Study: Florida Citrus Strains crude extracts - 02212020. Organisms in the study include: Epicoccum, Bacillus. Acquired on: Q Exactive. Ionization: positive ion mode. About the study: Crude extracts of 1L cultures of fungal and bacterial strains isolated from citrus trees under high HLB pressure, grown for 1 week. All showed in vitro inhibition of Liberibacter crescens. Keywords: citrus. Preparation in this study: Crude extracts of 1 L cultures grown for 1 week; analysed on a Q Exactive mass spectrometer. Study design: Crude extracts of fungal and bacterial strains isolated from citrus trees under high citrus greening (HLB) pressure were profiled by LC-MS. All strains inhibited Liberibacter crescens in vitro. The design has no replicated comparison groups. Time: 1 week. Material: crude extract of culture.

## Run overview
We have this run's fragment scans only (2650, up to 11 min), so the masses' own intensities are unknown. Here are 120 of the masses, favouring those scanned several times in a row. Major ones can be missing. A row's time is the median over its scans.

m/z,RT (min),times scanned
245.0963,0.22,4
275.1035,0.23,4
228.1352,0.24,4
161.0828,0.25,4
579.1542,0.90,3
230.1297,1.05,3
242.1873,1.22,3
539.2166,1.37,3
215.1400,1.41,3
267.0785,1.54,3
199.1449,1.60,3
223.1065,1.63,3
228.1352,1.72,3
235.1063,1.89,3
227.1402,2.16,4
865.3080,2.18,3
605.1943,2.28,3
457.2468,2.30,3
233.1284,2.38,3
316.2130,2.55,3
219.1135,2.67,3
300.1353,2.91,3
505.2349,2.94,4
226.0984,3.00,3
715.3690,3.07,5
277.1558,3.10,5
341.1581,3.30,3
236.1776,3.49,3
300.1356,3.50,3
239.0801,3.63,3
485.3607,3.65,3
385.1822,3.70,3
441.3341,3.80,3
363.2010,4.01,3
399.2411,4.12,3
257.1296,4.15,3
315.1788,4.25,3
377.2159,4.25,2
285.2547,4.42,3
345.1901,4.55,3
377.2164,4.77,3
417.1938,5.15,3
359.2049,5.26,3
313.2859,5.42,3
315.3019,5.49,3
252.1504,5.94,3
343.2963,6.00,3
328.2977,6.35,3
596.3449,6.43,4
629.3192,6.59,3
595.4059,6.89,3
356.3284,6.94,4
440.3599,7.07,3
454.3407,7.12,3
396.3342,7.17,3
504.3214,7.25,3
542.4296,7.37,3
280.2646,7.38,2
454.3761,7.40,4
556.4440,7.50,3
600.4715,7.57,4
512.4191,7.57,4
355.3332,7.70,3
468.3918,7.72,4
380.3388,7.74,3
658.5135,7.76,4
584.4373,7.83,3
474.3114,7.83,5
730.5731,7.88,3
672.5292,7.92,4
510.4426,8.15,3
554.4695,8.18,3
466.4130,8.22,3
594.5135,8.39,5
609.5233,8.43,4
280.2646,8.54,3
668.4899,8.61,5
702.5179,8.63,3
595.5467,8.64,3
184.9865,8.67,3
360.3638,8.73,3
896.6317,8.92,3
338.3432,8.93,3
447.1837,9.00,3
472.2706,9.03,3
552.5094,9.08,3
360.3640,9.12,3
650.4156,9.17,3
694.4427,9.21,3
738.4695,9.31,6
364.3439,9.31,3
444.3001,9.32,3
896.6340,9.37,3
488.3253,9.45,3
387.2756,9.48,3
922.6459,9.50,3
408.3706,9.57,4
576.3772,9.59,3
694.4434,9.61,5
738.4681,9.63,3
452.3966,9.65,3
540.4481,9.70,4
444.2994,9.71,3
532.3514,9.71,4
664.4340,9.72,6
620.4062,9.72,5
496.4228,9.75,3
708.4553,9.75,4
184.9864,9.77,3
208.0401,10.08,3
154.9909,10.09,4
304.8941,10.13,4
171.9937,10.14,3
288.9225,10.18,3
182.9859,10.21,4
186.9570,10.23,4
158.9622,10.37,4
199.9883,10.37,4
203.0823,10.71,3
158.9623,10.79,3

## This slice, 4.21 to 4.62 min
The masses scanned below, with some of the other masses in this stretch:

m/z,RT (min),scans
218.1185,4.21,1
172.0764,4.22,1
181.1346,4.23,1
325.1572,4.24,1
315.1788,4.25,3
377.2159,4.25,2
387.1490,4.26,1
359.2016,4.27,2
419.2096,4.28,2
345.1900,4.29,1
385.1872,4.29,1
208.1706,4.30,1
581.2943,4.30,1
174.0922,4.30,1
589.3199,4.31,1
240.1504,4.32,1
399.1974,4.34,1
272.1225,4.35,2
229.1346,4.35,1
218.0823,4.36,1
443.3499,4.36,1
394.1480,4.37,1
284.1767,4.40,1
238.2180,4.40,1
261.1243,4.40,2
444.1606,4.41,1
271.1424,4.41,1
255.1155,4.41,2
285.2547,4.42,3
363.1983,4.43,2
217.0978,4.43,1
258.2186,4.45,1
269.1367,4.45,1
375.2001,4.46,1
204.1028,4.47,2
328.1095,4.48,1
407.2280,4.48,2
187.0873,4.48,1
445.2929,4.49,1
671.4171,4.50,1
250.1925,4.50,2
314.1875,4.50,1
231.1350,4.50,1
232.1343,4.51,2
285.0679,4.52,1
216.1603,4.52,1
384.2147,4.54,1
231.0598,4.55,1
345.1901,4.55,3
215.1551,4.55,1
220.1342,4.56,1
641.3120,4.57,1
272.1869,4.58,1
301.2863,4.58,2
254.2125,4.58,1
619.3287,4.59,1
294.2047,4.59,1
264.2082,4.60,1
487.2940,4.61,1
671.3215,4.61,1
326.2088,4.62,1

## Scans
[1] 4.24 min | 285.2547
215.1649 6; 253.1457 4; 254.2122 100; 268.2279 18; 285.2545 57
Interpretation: C16H33N2O2+; most likely C16H32N2O2 as [M+H]+. No structure assigned.
Peak formulas, by exact mass:
  254.2122 C15H28NO2+ (CH5N lost)
  268.2279 C16H30NO2+ (NH3 lost)
  285.2545 C16H33N2O2+ (precursor)

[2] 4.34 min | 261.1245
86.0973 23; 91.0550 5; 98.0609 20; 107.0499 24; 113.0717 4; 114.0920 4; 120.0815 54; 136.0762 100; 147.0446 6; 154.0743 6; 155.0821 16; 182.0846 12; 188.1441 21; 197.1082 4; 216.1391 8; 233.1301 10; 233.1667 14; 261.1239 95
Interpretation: The ion is C14H17N2O3+. Class: Carboxylic acids and derivatives.
Peak formulas, by exact mass:
  86.0973 C5H12N+
  91.0550 C7H7+
  98.0609 C5H8NO+
  107.0499 C7H7O+
  120.0815 C8H10N+
  136.0762 C8H10NO+
  147.0446 C9H7O2+
  155.0821 C7H11N2O2+
  182.0846 C12H10N2+•
  197.1082 C13H13N2+ (CH2O2 + H2O lost)
  233.1301 C13H17N2O2+ (CO lost)
  261.1239 C14H17N2O3+ (precursor)

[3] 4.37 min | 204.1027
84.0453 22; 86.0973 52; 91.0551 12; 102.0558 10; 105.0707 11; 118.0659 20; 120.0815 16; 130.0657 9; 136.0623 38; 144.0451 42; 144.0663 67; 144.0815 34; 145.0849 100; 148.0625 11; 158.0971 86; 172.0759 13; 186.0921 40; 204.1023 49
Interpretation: C12H14NO2+; most likely C12H13NO2 as [M+H]+. No structure assigned. Class: Indoles and derivatives.
Peak formulas, by exact mass:
  84.0453 C4H6NO+
  91.0551 C7H7+
  102.0558 C4H8NO2+
  105.0707 C8H9+ (C4H5NO2 lost)
  118.0659 C8H8N+ (C4H6O2 lost)
  120.0815 C8H10N+ (C4H4O2 lost)
  130.0657 C9H8N+ (C3H6O2 lost)
  144.0451 C9H6NO+ (C3H8O lost)
  144.0815 C10H10N+ (C2H4O2 lost)
  158.0971 C11H12N+ (CH2O2 lost)
  172.0759 C11H10NO+ (CH4O lost)
  186.0921 C12H12NO+ (H2O lost)
  204.1023 C12H14NO2+ (precursor)

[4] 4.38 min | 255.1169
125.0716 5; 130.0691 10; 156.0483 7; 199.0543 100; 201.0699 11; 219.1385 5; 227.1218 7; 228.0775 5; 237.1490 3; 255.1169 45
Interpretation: The ion is C12H19N2O2S+.
Peak formulas, by exact mass:
  125.0716 C6H9N2O+
  130.0691 C6H12NS+
  156.0483 C7H10NOS+ (C5H9NO lost)
  199.0543 C8H11N2O2S+ (C4H8 lost)
  201.0699 C8H13N2O2S+ (C4H6 lost)
  227.1218 C11H19N2OS+ (CO lost)
  255.1169 C12H19N2O2S+ (precursor)

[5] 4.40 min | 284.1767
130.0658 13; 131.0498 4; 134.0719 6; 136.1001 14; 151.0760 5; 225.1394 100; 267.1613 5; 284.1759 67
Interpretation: Ion formula probably C17H22N3O+.
Peak formulas, by exact mass:
  130.0658 C9H8N+
  131.0498 C9H7O+
  134.0719 C7H8N3+
  136.1001 C8H12N2+•
  225.1394 C15H17N2+ (C2H5NO lost)
  284.1759 C17H22N3O+ (precursor)

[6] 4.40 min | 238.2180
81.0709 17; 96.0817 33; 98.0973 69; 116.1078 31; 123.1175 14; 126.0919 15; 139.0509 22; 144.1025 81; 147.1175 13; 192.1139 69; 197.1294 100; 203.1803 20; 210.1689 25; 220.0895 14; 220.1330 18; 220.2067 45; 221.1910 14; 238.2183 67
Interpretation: Ion formula probably C15H28NO+.

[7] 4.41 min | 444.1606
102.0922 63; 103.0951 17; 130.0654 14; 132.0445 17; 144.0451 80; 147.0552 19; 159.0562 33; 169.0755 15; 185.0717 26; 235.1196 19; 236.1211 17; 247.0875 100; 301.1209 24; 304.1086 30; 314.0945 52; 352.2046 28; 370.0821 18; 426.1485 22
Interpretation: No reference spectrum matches. No confident formula. By mass alone: 130.0654 C9H8N+, 102.0922 C5H12NO+.

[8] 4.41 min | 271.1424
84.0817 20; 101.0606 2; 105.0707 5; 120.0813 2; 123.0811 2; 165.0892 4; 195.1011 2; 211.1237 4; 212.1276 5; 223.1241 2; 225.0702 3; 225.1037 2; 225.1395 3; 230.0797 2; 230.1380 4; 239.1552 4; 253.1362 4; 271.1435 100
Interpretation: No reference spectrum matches. No confident formula. By mass alone: 123.0811 C8H11O+, 120.0813 C8H10N+, 105.0707 C8H9+, 101.0606 C5H9O2+, 84.0817 C5H10N+. Possible markers: 84.0817 (lysine or pipecolate immonium).

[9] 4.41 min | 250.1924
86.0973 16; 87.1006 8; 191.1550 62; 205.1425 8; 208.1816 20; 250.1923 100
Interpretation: C14H24N3O+; most likely C14H23N3O as [M+H]+. No structure assigned.
Structure candidates for C14H23N3O [M+H]+, most likely first:
  CC(=O)NCCCCCc1nc(C)c(C)nc1C (in silico) 0.15
  not listed 0.85
Peak formulas, by exact mass:
  86.0973 C5H12N+
  191.1550 C12H19N2+ (C2H5NO lost)
  208.1816 C12H22N3+ (C2H2O lost)
  250.1923 C14H24N3O+ (precursor)

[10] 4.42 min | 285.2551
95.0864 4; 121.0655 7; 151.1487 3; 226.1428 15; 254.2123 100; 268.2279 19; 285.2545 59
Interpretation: C16H33N2O2+; most likely C16H32N2O2 as [M+H]+. No structure assigned.
Peak formulas, by exact mass:
  95.0864 C7H11+
  121.0655 C8H9O+
  254.2123 C15H28NO2+ (CH5N lost)
  268.2279 C16H30NO2+ (NH3 lost)
  285.2545 C16H33N2O2+ (precursor)

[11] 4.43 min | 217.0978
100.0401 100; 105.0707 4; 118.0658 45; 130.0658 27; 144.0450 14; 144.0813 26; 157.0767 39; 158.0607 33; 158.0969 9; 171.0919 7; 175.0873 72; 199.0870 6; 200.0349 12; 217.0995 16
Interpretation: The ion is C12H13N2O2+.
Peak formulas, by exact mass:
  100.0401 C4H6NO2+
  118.0658 C8H8N+ (C4H5NO2 lost)
  130.0658 C9H8N+ (C3H5NO2 lost)
  144.0450 C9H6NO+ (C3H7NO lost)
  144.0813 C10H10N+ (C2H3NO2 lost)
  157.0767 C10H9N2+ (C2H4O2 lost)
  158.0607 C10H8NO+ (C2H5NO lost)
  158.0969 C11H12N+ (CHNO2 lost)
  171.0919 C11H11N2+ (CH2O2 lost)
  175.0873 C10H11N2O+ (C2H2O lost)
  199.0870 C12H11N2O+ (H2O lost)
  217.0995 C12H13N2O2+ (precursor)

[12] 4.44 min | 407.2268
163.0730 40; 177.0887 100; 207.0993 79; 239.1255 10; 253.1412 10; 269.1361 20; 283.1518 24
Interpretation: C15H31N6O7+; most likely C15H30N6O7 as [M+H]+. No structure assigned.
Structure candidates for C15H30N6O7 [M+H]+, most likely first:
  COCOCN(COC)c1nc(N(CO)COC)nc(N(COC)COC)n1 0.49
  not listed 0.51
Peak formulas, by exact mass:
  239.1255 C8H19N2O6+
  253.1412 C9H21N2O6+
  269.1361 C9H21N2O7+
  283.1518 C10H23N2O7+

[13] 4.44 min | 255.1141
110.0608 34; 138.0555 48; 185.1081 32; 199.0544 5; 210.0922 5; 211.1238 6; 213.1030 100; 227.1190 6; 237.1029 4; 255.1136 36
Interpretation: The ion is C15H15N2O2+.
Structure candidates for C15H14N2O2 [M+H]+, most likely first:
  3-[2-(1H-indol-3-yl)-2-oxoethylidene]piperidin-2-one, O=C1NCCCC1=CC(=O)c1c[nH]c2ccccc12 0.25
  not listed 0.75
Peak formulas, by exact mass:
  110.0608 C6H8NO+
  138.0555 C7H8NO2+
  185.1081 C12H13N2+ (C3H2O2 lost)
  210.0922 C14H12NO+ (CH3NO lost)
  211.1238 C14H15N2+ (CO2 lost)
  213.1030 C13H13N2O+ (C2H2O lost)
  227.1190 C14H15N2O+ (CO lost)
  237.1029 C15H13N2O+ (H2O lost)
  255.1136 C15H15N2O2+ (precursor)

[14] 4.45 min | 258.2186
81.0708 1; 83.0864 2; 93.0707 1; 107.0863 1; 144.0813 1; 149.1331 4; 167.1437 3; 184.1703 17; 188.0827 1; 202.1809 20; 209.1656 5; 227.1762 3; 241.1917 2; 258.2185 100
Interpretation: Formula C13H27N3O2 ([M+H]+), rings plus double bonds: 2. No structure assigned.
Peak formulas, by exact mass:
  83.0864 C6H11+
  149.1331 C11H17+
  167.1437 C11H19O+ (C2H9N3O lost)
  184.1703 C11H22NO+ (C2H6N2O lost)
  202.1809 C11H24NO2+ (C2H4N2 lost)
  209.1656 C12H21N2O+
  227.1762 C12H23N2O2+ (CH5N lost)
  241.1917 C13H25N2O2+ (NH3 lost)
  258.2185 C13H28N3O2+ (precursor)

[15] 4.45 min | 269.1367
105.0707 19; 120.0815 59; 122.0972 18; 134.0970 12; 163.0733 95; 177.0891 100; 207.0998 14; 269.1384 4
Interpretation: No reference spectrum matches. No confident formula. By mass alone: 134.0970 C9H12N+, 122.0972 C8H12N+, 120.0815 C8H10N+, 105.0707 C8H9+. Possible markers: 120.0815 (phenylalanine immonium).

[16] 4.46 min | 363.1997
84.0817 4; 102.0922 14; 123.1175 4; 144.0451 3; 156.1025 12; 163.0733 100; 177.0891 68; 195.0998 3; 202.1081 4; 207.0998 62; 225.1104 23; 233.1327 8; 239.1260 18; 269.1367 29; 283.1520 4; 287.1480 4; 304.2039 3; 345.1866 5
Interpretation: C13H27N6O6+; most likely C13H26N6O6 as [M+H]+. No structure assigned. Class: Organonitrogen compounds.
Structure candidates for C13H26N6O6 [M+H]+, most likely first:
  COCN(CO)c1nc(N(CO)COC)nc(N(COC)COC)n1 0.46
  COCN(COC)c1nc(N(CO)CO)nc(N(COC)COC)n1 0.23
  not listed 0.31
Peak formulas, by exact mass:
  102.0922 C5H12NO+
  123.1175 C9H15+
  156.1025 C8H14NO2+
  163.0733 C6H7N6+
  177.0891 C7H9N6+
  202.1081 C9H16NO4+
  239.1260 C8H19N2O6+
  269.1367 C10H17N6O3+
  283.1520 C11H19N6O3+

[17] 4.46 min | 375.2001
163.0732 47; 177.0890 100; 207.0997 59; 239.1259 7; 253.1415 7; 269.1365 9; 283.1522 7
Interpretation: C14H27N6O6+; most likely C14H26N6O6 as [M+H]+. No structure assigned.
Structure candidates for C14H26N6O6 [M+H]+, most likely first:
  COCN(CO)c1nc(N(COC)COC)nc(N(COC)C(C)=O)n1 0.12
  COCN(C=O)c1nc(N(COC)COC)nc(N(COC)COC)n1 0.06
  not listed 0.82
Peak formulas, by exact mass:
  163.0732 C6H7N6+
  207.0997 C7H15N2O5+
  269.1365 C10H17N6O3+
  283.1522 C11H19N6O3+ (C3H8O3 lost)

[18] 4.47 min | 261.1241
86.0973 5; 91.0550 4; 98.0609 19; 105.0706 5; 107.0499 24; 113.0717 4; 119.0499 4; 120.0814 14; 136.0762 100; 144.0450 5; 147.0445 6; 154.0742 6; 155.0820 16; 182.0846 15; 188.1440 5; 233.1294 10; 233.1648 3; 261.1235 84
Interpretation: Level 3: C14H16N2O3 | [M+H]+ | cyclo(tyrosyl-prolyl) or isomer | O=C1NC(Cc2ccc(O)cc2)C(=O)N2CCCC12. Belongs to Organic acids and derivatives / Carboxylic acids and derivatives.
Peak formulas, by exact mass:
  98.0609 C5H8NO+
  107.0499 C7H7O+
  113.0717 C5H9N2O+
  119.0499 C8H7O+
  136.0762 C8H10NO+
  147.0445 C9H7O2+
  155.0820 C7H11N2O2+
  233.1294 C13H17N2O2+ (CO lost)
  261.1235 C14H17N2O3+ (precursor)

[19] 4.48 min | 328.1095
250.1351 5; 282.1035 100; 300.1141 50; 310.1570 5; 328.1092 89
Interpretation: C20H14N3O2+; most likely C20H13N3O2 as [M+H]+. No structure assigned.
Structure candidates for C20H13N3O2 [M+H]+, most likely first:
  1-(1H-indol-3-yl)-9H-pyrido[3,4-b]indole-3-carboxylic acid, O=C(O)c1cc2c([nH]c3ccccc32)c(-c2c[nH]c3ccccc23)n1 0.48
  1,3-bis(1H-indol-3-yl)pyrrole-2,5-dione, O=C1C=C(c2c[nH]c3ccccc23)C(=O)N1c1c[nH]c2ccccc12 0.13
  Bisindolylmaleimide, O=C1N=C(O)C(c2c[nH]c3ccccc23)=C1c1c[nH]c2ccccc12 0.08
  1-(1H-indol-5-yl)-9H-pyrido[3,4-b]indole-3-carboxylic acid, O=C(O)c1cc2c([nH]c3ccccc32)c(-c2ccc3[nH]ccc3c2)n1 0.06
  not listed 0.25
Peak formulas, by exact mass:
  282.1035 C19H12N3+ (CH2O2 lost)
  300.1141 C19H14N3O+ (CO lost)
  328.1092 C20H14N3O2+ (precursor)

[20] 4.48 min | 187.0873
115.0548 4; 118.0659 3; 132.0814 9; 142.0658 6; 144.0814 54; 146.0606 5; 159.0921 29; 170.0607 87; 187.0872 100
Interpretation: C11H11N2O+; most likely C11H10N2O as [M+H]+. No structure assigned.
Structure candidates for C11H10N2O [M+H]+, most likely first:
  3,9-dihydro-2H-pyrido[3,4-b]indol-1-ol, OC1=c2[nH]c3ccccc3c2=CCN1 0.23
  1,2,4,9-tetrahydropyrido[3,4-b]indol-3-one, O=C1Cc2c([nH]c3ccccc23)CN1 0.03
  not listed 0.74
Peak formulas, by exact mass:
  115.0548 C9H7+ (C2H4N2O lost)
  132.0814 C9H10N+ (C2HNO lost)
  142.0658 C10H8N+ (CH3NO lost)
  144.0814 C10H10N+ (HNCO lost)
  146.0606 C9H8NO+ (C2H3N lost)
  159.0921 C10H11N2+ (CO lost)
  170.0607 C11H8NO+ (NH3 lost)
  187.0872 C11H11N2O+ (precursor)

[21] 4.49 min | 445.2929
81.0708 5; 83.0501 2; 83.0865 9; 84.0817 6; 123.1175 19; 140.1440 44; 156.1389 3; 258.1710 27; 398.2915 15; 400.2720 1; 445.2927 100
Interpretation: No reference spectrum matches. Tentative formulas, best first: C22H41N2O7+, score 0.62. Under C22H41N2O7+: assigned product ions: 258.1710 C13H24NO4+, 156.1389 C9H18NO+, 140.1440 C9H18N+, 123.1175 C9H15+, 84.0817 C5H10N+, 83.0865 C6H11+, 83.0501 C5H7O+, 81.0708 C6H9+.

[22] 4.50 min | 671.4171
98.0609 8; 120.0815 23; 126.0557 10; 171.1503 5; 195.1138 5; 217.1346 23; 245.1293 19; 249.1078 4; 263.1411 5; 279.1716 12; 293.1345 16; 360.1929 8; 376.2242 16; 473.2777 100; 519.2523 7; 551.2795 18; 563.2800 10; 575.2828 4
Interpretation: C35H55N6O7+; most likely C35H54N6O7 as [M+H]+. No structure assigned. Class: Polypeptides.
Structure candidates for C35H54N6O7 [M+H]+, most likely first:
  CC(C)CC(NC(=O)C(Cc1ccccc1)NC(=O)C1CCCN1C(=O)C1CCCN1C(=O)C(NC(=O)C(N)C(C)C)C(C)C)C(=O)O 0.47
  CCC(C)C(NC(=O)C(Cc1ccccc1)NC(=O)C1CCCN1C(=O)C1CCCN1C(=O)C(NC(=O)C(N)C(C)C)C(C)C)C(=O)O (in silico) 0.03
  not listed 0.50
Peak formulas, by exact mass:
  98.0609 C5H8NO+
  120.0815 C8H10N+
  126.0557 C6H8NO2+
  171.1503 C9H19N2O+
  195.1138 C10H15N2O2+
  217.1346 C13H17N2O+
  245.1293 C14H17N2O2+
  263.1411 C14H19N2O3+
  279.1716 C15H23N2O3+
  293.1345 C23H17+
  360.1929 C19H26N3O4+
  376.2242 C20H30N3O4+
  473.2777 C25H37N4O5+

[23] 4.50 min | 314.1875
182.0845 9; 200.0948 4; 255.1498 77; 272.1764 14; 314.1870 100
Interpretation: C18H24N3O2+; most likely C18H23N3O2 as [M+H]+. No structure assigned.
Peak formulas, by exact mass:
  182.0845 C12H10N2+•
  255.1498 C16H19N2O+ (C2H5NO lost)
  272.1764 C16H22N3O+ (C2H2O lost)
  314.1870 C18H24N3O2+ (precursor)

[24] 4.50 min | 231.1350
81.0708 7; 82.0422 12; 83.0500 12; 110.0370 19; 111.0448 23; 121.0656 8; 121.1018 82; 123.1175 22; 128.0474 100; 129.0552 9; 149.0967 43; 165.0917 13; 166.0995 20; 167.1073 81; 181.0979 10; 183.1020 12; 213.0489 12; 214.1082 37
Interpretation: C10H19N2O4+; most likely C10H15NO4 as [M+NH4]+. No structure assigned.
Peak formulas, by exact mass:
  81.0708 C6H9+
  83.0500 C5H7O+
  110.0370 C6H6O2+•
  111.0448 C6H7O2+
  121.0656 C8H9O+
  121.1018 C9H13+
  123.1175 C9H15+
  129.0552 C6H9O3+
  181.0979 C9H13N2O2+
  214.1082 C10H16NO4+ (NH3 lost)

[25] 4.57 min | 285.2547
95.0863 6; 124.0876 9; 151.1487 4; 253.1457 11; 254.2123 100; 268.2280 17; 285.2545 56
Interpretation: C16H33N2O2+; most likely C16H32N2O2 as [M+H]+. No structure assigned.
Peak formulas, by exact mass:
  95.0863 C7H11+
  254.2123 C15H28NO2+ (CH5N lost)
  268.2280 C16H30NO2+ (NH3 lost)
  285.2545 C16H33N2O2+ (precursor)

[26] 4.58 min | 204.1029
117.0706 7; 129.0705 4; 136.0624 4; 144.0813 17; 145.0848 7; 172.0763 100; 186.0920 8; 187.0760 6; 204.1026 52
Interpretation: The ion is C12H14NO2+.
Peak formulas, by exact mass:
  117.0706 C9H9+ (C3H5NO2 lost)
  144.0813 C10H10N+ (C2H4O2 lost)
  172.0763 C11H10NO+ (CH4O lost)
  186.0920 C12H12NO+ (H2O lost)
  187.0760 C12H11O2+ (NH3 lost)
  204.1026 C12H14NO2+ (precursor)

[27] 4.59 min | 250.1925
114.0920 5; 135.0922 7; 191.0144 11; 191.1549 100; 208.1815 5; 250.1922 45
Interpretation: C14H24N3O+; most likely C14H23N3O as [M+H]+. No structure assigned.
Structure candidates for C14H23N3O [M+H]+, most likely first:
  CC(=O)NCCCCCc1nc(C)c(C)nc1C (in silico) 0.15
  not listed 0.85
Peak formulas, by exact mass:
  114.0920 C6H12NO+
  135.0922 C8H11N2+
  191.1549 C12H19N2+ (C2H5NO lost)
  208.1815 C12H22N3+ (C2H2O lost)
  250.1922 C14H24N3O+ (precursor)

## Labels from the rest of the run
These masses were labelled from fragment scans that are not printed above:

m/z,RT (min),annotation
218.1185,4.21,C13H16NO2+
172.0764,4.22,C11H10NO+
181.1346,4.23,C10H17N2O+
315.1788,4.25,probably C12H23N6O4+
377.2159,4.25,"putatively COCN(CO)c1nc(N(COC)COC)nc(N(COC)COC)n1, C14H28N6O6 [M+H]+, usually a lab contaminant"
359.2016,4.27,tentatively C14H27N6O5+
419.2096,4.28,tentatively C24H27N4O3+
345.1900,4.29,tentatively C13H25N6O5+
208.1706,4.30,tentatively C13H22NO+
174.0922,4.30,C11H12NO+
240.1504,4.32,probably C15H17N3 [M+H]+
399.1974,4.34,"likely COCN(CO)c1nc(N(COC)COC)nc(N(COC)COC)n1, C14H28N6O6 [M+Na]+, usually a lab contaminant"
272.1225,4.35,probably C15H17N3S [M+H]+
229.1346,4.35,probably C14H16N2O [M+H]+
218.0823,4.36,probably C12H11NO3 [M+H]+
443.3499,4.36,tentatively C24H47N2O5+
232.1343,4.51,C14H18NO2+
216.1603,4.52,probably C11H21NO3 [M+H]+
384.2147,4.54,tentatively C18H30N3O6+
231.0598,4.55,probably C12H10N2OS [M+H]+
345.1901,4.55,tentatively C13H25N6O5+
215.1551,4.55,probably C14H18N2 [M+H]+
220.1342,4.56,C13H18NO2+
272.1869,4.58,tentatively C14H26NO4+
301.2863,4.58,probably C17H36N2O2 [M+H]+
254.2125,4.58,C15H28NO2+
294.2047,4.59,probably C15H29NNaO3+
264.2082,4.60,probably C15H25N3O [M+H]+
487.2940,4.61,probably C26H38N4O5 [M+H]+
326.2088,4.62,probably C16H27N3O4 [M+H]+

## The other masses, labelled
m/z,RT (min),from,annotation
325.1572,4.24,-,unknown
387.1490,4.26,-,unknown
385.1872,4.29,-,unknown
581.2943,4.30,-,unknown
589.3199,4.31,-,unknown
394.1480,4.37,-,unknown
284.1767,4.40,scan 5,tentatively C17H22N3O+
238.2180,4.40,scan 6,tentatively C15H28NO+
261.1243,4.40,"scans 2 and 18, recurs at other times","tentatively cyclo(tyrosyl-prolyl) or an isomer, C14H16N2O3 [M+H]+ (perhaps background, or a peak's tail)"
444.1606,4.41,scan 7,unknown
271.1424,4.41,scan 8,unknown
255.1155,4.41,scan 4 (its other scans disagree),C12H19N2O2S+
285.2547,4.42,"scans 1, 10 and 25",probably C16H32N2O2 [M+H]+
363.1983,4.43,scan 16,probably C13H26N6O6 [M+H]+
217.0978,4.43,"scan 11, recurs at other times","C12H13N2O2+ (perhaps background, or a peak's tail)"
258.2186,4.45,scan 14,probably C13H27N3O2 [M+H]+
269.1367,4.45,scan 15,unknown
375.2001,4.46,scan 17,probably C14H26N6O6 [M+H]+
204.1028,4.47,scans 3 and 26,probably C12H13NO2 [M+H]+
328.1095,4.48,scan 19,probably C20H13N3O2 [M+H]+
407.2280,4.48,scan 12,probably C15H30N6O7 [M+H]+
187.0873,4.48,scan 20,probably C11H10N2O [M+H]+
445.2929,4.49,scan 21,unknown
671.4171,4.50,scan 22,probably C35H54N6O7 [M+H]+
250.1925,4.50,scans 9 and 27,probably C14H23N3O [M+H]+
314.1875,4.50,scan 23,probably C18H23N3O2 [M+H]+
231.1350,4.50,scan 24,probably C10H15NO4 [M+NH4]+
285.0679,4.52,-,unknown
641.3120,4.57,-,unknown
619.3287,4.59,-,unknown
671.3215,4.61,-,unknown